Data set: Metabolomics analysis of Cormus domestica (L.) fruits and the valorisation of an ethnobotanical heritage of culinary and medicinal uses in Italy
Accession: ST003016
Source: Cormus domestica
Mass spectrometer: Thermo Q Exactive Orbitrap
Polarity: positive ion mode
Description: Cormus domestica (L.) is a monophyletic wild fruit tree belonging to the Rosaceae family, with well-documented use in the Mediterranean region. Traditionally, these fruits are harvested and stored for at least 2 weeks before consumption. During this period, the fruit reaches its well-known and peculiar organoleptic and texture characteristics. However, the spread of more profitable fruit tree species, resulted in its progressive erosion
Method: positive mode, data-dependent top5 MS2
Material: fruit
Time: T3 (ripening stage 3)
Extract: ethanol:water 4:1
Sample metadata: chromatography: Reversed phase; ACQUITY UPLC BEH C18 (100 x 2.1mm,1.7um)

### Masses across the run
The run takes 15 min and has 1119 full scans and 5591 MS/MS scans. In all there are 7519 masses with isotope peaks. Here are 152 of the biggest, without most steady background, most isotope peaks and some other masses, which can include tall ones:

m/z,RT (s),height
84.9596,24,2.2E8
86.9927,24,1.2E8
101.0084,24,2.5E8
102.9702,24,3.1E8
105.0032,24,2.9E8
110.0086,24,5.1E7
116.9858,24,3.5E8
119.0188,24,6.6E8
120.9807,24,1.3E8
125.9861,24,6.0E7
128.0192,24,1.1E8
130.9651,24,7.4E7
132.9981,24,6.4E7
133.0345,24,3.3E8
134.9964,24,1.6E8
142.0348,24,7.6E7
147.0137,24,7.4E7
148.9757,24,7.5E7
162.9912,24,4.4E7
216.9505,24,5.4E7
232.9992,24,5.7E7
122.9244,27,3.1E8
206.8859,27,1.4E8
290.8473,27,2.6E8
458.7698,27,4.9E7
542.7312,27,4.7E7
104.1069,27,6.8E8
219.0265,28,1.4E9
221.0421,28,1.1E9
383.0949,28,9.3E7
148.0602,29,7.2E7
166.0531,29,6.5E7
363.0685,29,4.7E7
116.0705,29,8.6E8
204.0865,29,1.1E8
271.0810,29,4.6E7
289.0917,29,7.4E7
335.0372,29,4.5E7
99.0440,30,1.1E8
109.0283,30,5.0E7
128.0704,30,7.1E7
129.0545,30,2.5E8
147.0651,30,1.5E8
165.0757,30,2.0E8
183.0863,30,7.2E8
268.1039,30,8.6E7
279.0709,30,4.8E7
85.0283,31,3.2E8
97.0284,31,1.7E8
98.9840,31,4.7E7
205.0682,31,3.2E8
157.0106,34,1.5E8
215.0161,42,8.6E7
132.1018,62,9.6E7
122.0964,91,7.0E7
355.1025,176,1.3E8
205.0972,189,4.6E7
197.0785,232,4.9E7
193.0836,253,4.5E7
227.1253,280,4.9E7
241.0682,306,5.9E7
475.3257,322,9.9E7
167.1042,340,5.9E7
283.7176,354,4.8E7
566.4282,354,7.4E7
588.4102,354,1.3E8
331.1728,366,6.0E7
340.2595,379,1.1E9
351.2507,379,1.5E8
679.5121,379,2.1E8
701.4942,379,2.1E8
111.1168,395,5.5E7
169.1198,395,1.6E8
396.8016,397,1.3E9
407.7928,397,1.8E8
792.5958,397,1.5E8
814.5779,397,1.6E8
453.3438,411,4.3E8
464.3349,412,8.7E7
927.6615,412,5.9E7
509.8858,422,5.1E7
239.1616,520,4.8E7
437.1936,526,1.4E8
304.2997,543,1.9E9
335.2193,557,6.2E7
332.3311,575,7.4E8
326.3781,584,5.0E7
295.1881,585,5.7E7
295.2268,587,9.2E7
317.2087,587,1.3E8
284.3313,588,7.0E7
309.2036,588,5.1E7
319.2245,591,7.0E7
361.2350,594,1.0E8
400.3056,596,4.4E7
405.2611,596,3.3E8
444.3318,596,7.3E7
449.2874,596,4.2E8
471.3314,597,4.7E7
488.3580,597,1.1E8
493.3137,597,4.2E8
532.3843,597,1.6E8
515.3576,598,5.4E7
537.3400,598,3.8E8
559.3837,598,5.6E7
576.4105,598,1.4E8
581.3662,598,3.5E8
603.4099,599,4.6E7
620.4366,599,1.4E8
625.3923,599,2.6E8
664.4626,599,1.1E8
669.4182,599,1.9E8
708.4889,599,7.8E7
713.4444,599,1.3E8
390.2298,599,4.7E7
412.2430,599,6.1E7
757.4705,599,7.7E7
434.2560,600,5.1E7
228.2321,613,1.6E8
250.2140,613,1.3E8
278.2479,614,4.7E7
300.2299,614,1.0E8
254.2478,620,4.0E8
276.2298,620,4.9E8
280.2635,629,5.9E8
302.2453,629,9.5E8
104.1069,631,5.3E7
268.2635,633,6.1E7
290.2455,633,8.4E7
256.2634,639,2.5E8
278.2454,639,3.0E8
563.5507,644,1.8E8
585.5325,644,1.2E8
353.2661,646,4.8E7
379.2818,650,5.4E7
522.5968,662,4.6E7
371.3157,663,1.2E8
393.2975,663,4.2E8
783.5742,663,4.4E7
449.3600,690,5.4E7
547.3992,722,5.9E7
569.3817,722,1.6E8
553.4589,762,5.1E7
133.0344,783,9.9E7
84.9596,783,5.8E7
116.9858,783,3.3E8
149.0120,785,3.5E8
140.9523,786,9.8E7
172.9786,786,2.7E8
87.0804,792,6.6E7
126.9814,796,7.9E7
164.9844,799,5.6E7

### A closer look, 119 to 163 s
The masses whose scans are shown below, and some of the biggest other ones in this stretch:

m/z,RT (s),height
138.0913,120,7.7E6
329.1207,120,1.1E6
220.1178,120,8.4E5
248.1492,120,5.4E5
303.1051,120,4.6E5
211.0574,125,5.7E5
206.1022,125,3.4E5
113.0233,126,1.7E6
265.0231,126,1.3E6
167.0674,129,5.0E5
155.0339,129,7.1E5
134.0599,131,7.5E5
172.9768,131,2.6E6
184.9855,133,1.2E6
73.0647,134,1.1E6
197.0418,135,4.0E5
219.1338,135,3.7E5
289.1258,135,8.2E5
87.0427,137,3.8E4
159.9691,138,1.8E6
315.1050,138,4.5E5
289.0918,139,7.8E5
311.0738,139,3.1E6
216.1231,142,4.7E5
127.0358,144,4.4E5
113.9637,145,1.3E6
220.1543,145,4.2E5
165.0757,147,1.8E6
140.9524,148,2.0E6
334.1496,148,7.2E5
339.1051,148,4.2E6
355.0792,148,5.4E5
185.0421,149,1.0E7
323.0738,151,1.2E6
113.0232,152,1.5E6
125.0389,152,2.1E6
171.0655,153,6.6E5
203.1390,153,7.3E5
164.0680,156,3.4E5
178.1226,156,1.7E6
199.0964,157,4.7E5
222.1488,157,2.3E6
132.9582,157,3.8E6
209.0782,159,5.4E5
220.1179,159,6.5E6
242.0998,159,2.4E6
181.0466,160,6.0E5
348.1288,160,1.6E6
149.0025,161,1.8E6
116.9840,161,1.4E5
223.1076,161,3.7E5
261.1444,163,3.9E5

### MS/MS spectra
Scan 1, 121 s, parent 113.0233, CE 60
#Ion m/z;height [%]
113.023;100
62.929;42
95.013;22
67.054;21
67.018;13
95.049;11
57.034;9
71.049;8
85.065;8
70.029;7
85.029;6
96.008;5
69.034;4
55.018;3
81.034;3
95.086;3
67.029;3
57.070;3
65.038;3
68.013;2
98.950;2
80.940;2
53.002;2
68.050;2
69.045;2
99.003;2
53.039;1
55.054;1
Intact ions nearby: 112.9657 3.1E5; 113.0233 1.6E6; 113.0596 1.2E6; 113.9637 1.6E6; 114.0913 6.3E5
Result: C5H5O3+; most likely C5H4O3 as [M+H]+. No structure assigned. The spectrum may be mixed.

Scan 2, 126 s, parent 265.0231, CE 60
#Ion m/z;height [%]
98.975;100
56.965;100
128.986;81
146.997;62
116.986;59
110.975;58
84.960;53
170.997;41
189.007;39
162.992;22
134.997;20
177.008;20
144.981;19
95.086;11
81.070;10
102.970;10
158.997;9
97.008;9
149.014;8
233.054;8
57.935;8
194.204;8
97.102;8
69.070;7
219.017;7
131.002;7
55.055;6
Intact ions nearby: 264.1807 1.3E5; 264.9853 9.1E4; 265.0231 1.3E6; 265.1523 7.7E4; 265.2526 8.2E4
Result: Reads as calcium adduct ion (CaC7H13O8+).

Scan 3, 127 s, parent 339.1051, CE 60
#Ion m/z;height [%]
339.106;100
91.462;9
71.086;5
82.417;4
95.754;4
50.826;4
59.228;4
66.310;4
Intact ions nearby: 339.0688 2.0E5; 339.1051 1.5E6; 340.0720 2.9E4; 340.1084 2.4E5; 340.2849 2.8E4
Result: Tentative composition C14H20NaO8+. This scan alone may not settle the call.

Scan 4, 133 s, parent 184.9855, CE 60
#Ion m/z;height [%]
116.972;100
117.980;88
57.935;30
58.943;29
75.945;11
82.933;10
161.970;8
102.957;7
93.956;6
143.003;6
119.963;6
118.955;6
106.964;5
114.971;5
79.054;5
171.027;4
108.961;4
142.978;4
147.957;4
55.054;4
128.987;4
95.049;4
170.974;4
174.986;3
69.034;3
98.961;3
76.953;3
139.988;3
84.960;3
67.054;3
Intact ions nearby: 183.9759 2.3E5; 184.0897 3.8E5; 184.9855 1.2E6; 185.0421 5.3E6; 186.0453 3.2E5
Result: Likely inorganic or metal-containing ion. The spectrum may be mixed.

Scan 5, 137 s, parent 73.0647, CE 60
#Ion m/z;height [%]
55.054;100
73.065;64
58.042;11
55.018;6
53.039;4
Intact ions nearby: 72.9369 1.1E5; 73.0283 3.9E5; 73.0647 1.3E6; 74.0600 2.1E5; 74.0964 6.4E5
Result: C4H9O+; most likely C4H8O as [M+H]+. No structure assigned. Class: Organooxygen compounds.
Fragment ions: 55.054 C4H7+ (H2O lost) | 73.065 C4H9O+ (precursor)
Candidates for C4H8O [M+H]+, with the chance of each: 0.29 Butanone, CCC(C)=O | 0.11 2-methylpropanal, CC(C)C=O | 0.60 not listed

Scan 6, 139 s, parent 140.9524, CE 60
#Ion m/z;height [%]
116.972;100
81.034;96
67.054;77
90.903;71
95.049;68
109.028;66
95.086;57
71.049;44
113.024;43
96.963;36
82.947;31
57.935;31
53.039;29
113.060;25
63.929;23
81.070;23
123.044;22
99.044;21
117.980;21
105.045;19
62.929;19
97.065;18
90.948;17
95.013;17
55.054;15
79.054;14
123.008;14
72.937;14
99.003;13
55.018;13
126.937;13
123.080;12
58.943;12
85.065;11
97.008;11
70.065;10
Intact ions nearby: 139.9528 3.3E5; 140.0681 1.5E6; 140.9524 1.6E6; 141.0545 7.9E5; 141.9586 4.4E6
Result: Losses from the precursor: CO2 to 96.963. No formula scored well. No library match. The spectrum may be mixed.

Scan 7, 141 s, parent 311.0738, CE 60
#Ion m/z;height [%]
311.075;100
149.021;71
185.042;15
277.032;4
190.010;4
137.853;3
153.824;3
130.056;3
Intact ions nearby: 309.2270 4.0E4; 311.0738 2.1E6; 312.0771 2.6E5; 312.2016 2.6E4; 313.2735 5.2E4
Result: [M+Na]+ of C12H16O8; a weak lead is Cc1occc(=O)c1OC1OC(CO)C(O)C(O)C1O or something close to it.
Fragment ions: 149.021 C6H6NaO3+ (C6H10O5 lost) | 185.042 C6H10NaO5+ (C6H6O3 lost) | 311.075 C12H16NaO8+ (precursor)
Candidates for C12H16O8 [M+Na]+, with the chance of each: 0.23 Cc1occc(=O)c1OC1OC(CO)C(O)C(O)C1O | 0.08 Glucosylisomaltol, CC(=O)c1occc1OC1OC(CO)C(O)C(O)C1O | 0.05 4-(beta-d-glucopyranosyloxy)-6-methyl-2h-pyran-2-one, Cc1cc(OC2OC(CO)C(O)C(O)C2O)cc(=O)o1 | 0.64 not listed

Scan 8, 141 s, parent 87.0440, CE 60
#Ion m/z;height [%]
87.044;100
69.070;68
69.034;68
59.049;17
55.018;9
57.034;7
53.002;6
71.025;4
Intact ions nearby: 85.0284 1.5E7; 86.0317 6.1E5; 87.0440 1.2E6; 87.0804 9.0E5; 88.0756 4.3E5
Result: C4H7O2+; most likely C4H6O2 as [M+H]+. No structure assigned. This scan alone may not settle the call. The spectrum may be mixed.
Fragment ions: 53.002 C3HO+ | 55.018 C3H3O+ (CH4O lost) | 57.034 C3H5O+ (CH2O lost) | 59.049 C3H7O+ (CO lost) | 69.034 C4H5O+ (H2O lost) | 87.044 C4H7O2+ (precursor)
Candidates for C4H6O2 [M+H]+, with the chance of each: 0.04 1,4-Butynediol, OCC#CCO | 0.03 O=C1CCOC1 | 0.03 CC(=O)C(C)=O | 0.90 not listed

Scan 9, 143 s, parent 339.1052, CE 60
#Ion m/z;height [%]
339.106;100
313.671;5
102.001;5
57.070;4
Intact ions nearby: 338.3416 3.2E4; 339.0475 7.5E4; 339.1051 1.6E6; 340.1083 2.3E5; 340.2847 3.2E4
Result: Tentative composition C14H20NaO8+. This scan alone may not settle the call.

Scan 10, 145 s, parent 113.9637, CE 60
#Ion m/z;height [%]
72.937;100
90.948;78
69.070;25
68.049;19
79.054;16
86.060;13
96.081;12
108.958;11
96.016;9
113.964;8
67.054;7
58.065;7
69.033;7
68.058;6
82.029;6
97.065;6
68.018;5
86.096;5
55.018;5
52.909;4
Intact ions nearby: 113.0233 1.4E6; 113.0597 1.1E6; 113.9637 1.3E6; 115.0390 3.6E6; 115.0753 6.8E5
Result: Reads as iron adduct ion (FeC2H4NO+).

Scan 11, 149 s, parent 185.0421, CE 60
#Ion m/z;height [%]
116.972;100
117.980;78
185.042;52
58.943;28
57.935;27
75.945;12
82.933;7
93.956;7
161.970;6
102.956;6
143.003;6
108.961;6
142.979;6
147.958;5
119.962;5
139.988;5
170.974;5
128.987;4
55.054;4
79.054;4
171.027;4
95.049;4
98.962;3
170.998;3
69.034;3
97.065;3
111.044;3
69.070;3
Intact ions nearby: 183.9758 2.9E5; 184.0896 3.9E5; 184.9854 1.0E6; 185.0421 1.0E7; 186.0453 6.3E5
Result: Tentative composition C6H10NaO5+. Another ion of the same compound would help confirm this. Much of the strong signal is not assigned to this ion.

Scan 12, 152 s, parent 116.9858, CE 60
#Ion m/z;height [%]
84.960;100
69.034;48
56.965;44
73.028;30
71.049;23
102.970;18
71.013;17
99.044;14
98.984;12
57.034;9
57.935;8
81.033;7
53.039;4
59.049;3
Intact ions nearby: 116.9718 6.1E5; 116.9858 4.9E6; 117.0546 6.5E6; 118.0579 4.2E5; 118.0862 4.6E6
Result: Likely inorganic or metal-containing ion. This scan alone may not settle the call. The spectrum may be mixed.

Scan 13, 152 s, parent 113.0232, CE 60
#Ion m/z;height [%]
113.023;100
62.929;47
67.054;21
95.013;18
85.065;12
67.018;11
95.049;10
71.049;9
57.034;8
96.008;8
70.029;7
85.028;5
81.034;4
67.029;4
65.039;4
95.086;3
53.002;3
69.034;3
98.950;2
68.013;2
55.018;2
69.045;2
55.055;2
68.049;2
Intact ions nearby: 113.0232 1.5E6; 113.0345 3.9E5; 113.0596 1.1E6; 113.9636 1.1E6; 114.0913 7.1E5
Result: C5H5O3+; most likely C5H4O3 as [M+H]+. No structure assigned. The spectrum may be mixed.

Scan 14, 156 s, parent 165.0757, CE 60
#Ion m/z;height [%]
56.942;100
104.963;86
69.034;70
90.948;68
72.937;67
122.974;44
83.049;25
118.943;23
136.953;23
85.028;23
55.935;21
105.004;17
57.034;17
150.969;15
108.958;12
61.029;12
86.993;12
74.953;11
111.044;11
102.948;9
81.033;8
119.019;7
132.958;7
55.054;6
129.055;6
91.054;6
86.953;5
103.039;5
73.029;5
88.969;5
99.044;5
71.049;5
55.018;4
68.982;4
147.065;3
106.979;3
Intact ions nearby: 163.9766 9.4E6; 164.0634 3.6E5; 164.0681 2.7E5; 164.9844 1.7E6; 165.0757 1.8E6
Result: C6H13O5+; most likely C6H12O5 as [M+H]+. No structure assigned. Much of the strong signal is not assigned to this ion. The spectrum may be mixed.

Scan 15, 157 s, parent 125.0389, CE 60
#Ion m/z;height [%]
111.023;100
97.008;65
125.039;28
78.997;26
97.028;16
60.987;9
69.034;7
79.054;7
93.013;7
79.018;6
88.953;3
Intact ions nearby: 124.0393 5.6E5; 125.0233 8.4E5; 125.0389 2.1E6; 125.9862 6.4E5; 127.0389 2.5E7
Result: Reads as aluminium adduct ion (AlC2H10O4+).

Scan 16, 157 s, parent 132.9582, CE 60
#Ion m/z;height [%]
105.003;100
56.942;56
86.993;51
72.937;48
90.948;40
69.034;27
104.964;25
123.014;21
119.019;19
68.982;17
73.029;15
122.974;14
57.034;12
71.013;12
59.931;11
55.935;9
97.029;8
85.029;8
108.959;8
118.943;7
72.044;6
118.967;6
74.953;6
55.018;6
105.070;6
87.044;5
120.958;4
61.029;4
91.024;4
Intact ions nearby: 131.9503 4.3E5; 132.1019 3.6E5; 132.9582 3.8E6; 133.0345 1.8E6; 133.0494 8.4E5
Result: Reads as iron adduct ion (FeC2H5O3+).

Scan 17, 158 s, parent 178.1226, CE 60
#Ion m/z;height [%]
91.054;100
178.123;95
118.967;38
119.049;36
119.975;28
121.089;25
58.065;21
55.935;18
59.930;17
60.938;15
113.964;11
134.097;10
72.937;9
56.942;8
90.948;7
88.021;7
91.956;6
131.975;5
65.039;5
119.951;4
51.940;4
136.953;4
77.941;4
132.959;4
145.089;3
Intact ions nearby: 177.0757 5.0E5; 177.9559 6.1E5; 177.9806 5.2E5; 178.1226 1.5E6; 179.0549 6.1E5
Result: The ion is C11H16NO+.
Fragment ions: 58.065 C3H8N+ (C8H8O lost) | 65.039 C5H5+ (C6H11NO lost) | 91.054 C7H7+ (C4H9NO lost) | 119.049 C8H7O+ (C3H9N lost) | 121.089 C8H11N+• | 134.097 C9H12N+ (C2H4O lost) | 178.123 C11H16NO+ (precursor)

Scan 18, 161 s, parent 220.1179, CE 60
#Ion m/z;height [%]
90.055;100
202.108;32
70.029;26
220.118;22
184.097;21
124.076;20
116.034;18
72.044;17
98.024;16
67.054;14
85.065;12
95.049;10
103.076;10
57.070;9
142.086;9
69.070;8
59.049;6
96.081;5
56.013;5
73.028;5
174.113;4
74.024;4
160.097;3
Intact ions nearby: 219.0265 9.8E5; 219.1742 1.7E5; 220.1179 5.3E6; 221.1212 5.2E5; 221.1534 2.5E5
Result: pantothenic acid, C9H17NO5, [M+H]+, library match (level 2). SMILES CC(C)(CO)C(O)C(=O)NCCC(=O)O. Belongs to Organic oxygen compounds > Organooxygen compounds.
Fragment ions: 57.070 C4H9+ (C5H9NO5 lost) | 59.049 C3H7O+ (C6H11NO4 lost) | 67.054 C5H7+ (C4H11NO5 lost) | 69.070 C5H9+ (C4H9NO5 lost) | 70.029 C3H4NO+ (C6H14O4 lost) | 72.044 C3H6NO+ (C6H12O4 lost) | 73.028 C3H5O2+ (C6H13NO3 lost) | 74.024 C2H4NO2+ (C7H14O3 lost) | 85.065 C5H9O+ (C4H9NO4 lost) | 90.055 C3H8NO2+ (C6H10O3 lost) | 95.049 C6H7O+ | 96.081 C6H10N+ (C3H8O5 lost) | 98.024 C4H4NO2+ | 103.076 C5H11O2+ (*C(O)C(C)(C)CO) | 116.034 C4H6NO3+ (*C(=O)NCCC(=O)O) | 124.076 C7H10NO+ | 142.086 C7H12NO2+ (C2H6O3 lost) | 160.097 C7H14NO3+ (*CNC(=O)C(O)C(C)(C)CO) | 174.113 C8H16NO3+ (CH2O2 lost) | 184.097 C9H14NO3+ (2 H2O lost) | 202.108 C9H16NO4+ (H2O lost) | 220.118 C9H18NO5+ (precursor)

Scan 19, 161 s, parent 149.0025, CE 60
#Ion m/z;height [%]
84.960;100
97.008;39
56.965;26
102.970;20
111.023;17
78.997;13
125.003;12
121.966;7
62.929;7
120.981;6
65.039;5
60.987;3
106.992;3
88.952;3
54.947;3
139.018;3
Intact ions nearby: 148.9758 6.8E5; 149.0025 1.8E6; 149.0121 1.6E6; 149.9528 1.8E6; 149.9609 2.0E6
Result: Reads as calcium adduct ion (CaC5H5N2O+). The spectrum may be mixed.

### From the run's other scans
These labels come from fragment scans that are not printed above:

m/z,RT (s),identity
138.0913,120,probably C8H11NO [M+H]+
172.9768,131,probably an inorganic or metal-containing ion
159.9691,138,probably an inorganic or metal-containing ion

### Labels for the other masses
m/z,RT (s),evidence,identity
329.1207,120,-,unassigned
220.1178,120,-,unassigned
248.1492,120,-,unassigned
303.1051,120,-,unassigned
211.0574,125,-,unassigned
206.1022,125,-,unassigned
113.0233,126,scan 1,probably C5H4O3 [M+H]+ (the spectrum may be mixed)
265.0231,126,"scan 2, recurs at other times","probably a calcium adduct ion (perhaps background, or a peak's tail)"
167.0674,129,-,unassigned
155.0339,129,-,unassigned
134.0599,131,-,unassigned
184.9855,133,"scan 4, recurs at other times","probably an inorganic or metal-containing ion (perhaps background, or a peak's tail)"
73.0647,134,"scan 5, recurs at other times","probably C4H8O [M+H]+ (perhaps background, or a peak's tail)"
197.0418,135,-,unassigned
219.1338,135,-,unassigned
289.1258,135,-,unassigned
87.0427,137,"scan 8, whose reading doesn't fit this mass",unassigned
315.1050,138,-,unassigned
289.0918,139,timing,probably [M+H]+ of the molecule that gives 311.0738 (tentatively Cc1occc(=O)c1OC1OC(CO)C(O)C(O)C1O or an isomer)
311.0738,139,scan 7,"tentatively Cc1occc(=O)c1OC1OC(CO)C(O)C(O)C1O or an isomer, C12H16O8 [M+Na]+"
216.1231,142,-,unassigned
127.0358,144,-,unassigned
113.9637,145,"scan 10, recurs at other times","probably an iron adduct ion (perhaps background, or a peak's tail)"
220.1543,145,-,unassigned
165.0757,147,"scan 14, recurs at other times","probably C6H12O5 [M+H]+ (the spectrum may be mixed) (perhaps background, or a peak's tail)"
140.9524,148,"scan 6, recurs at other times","unassigned (perhaps background, or a peak's tail)"
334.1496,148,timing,probably [M+NH4]+ of the molecule that gives 339.1051 (tentatively C14H20O8)
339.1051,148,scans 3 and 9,"tentatively C14H20NaO8+, which with 334.1496 and 355.0792 fits [M+Na]+ of C14H20O8"
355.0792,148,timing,probably [M+K]+ of the molecule that gives 339.1051 (tentatively C14H20O8)
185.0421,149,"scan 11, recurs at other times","tentatively C6H10NaO5+ (the spectrum may be mixed) (perhaps background, or a peak's tail)"
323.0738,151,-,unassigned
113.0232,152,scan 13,probably C5H4O3 [M+H]+ (the spectrum may be mixed)
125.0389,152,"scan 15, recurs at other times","probably an aluminium adduct ion (perhaps background, or a peak's tail)"
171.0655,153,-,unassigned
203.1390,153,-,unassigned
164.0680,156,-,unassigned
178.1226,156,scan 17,C11H16NO+
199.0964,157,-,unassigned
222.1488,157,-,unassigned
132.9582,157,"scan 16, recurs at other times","probably an iron adduct ion (perhaps background, or a peak's tail)"
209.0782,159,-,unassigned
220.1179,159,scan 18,"putatively pantothenic acid, C9H17NO5 [M+H]+"
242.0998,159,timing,probably [M+Na]+ of the molecule that gives 220.1179 (putatively pantothenic acid)
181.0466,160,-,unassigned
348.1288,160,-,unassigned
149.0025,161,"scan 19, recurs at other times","probably a calcium adduct ion (perhaps background, or a peak's tail)"
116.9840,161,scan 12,probably an inorganic or metal-containing ion
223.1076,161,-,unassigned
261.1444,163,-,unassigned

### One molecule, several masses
- At 139 s, 2 masses probably come from one molecule, tentatively Cc1occc(=O)c1OC1OC(CO)C(O)C(O)C1O or an isomer (C12H16O8): 311.0738 [M+Na]+ and 289.0918 [M+H]+.
- At 148 s, 3 masses probably come from one molecule, C14H20O8: 339.1051 [M+Na]+, 334.1496 [M+NH4]+ and 355.0792 [M+K]+.
- At 159 s, 2 masses probably come from one molecule, putatively pantothenic acid (C9H17NO5): 220.1179 [M+H]+ and 242.0998 [M+Na]+.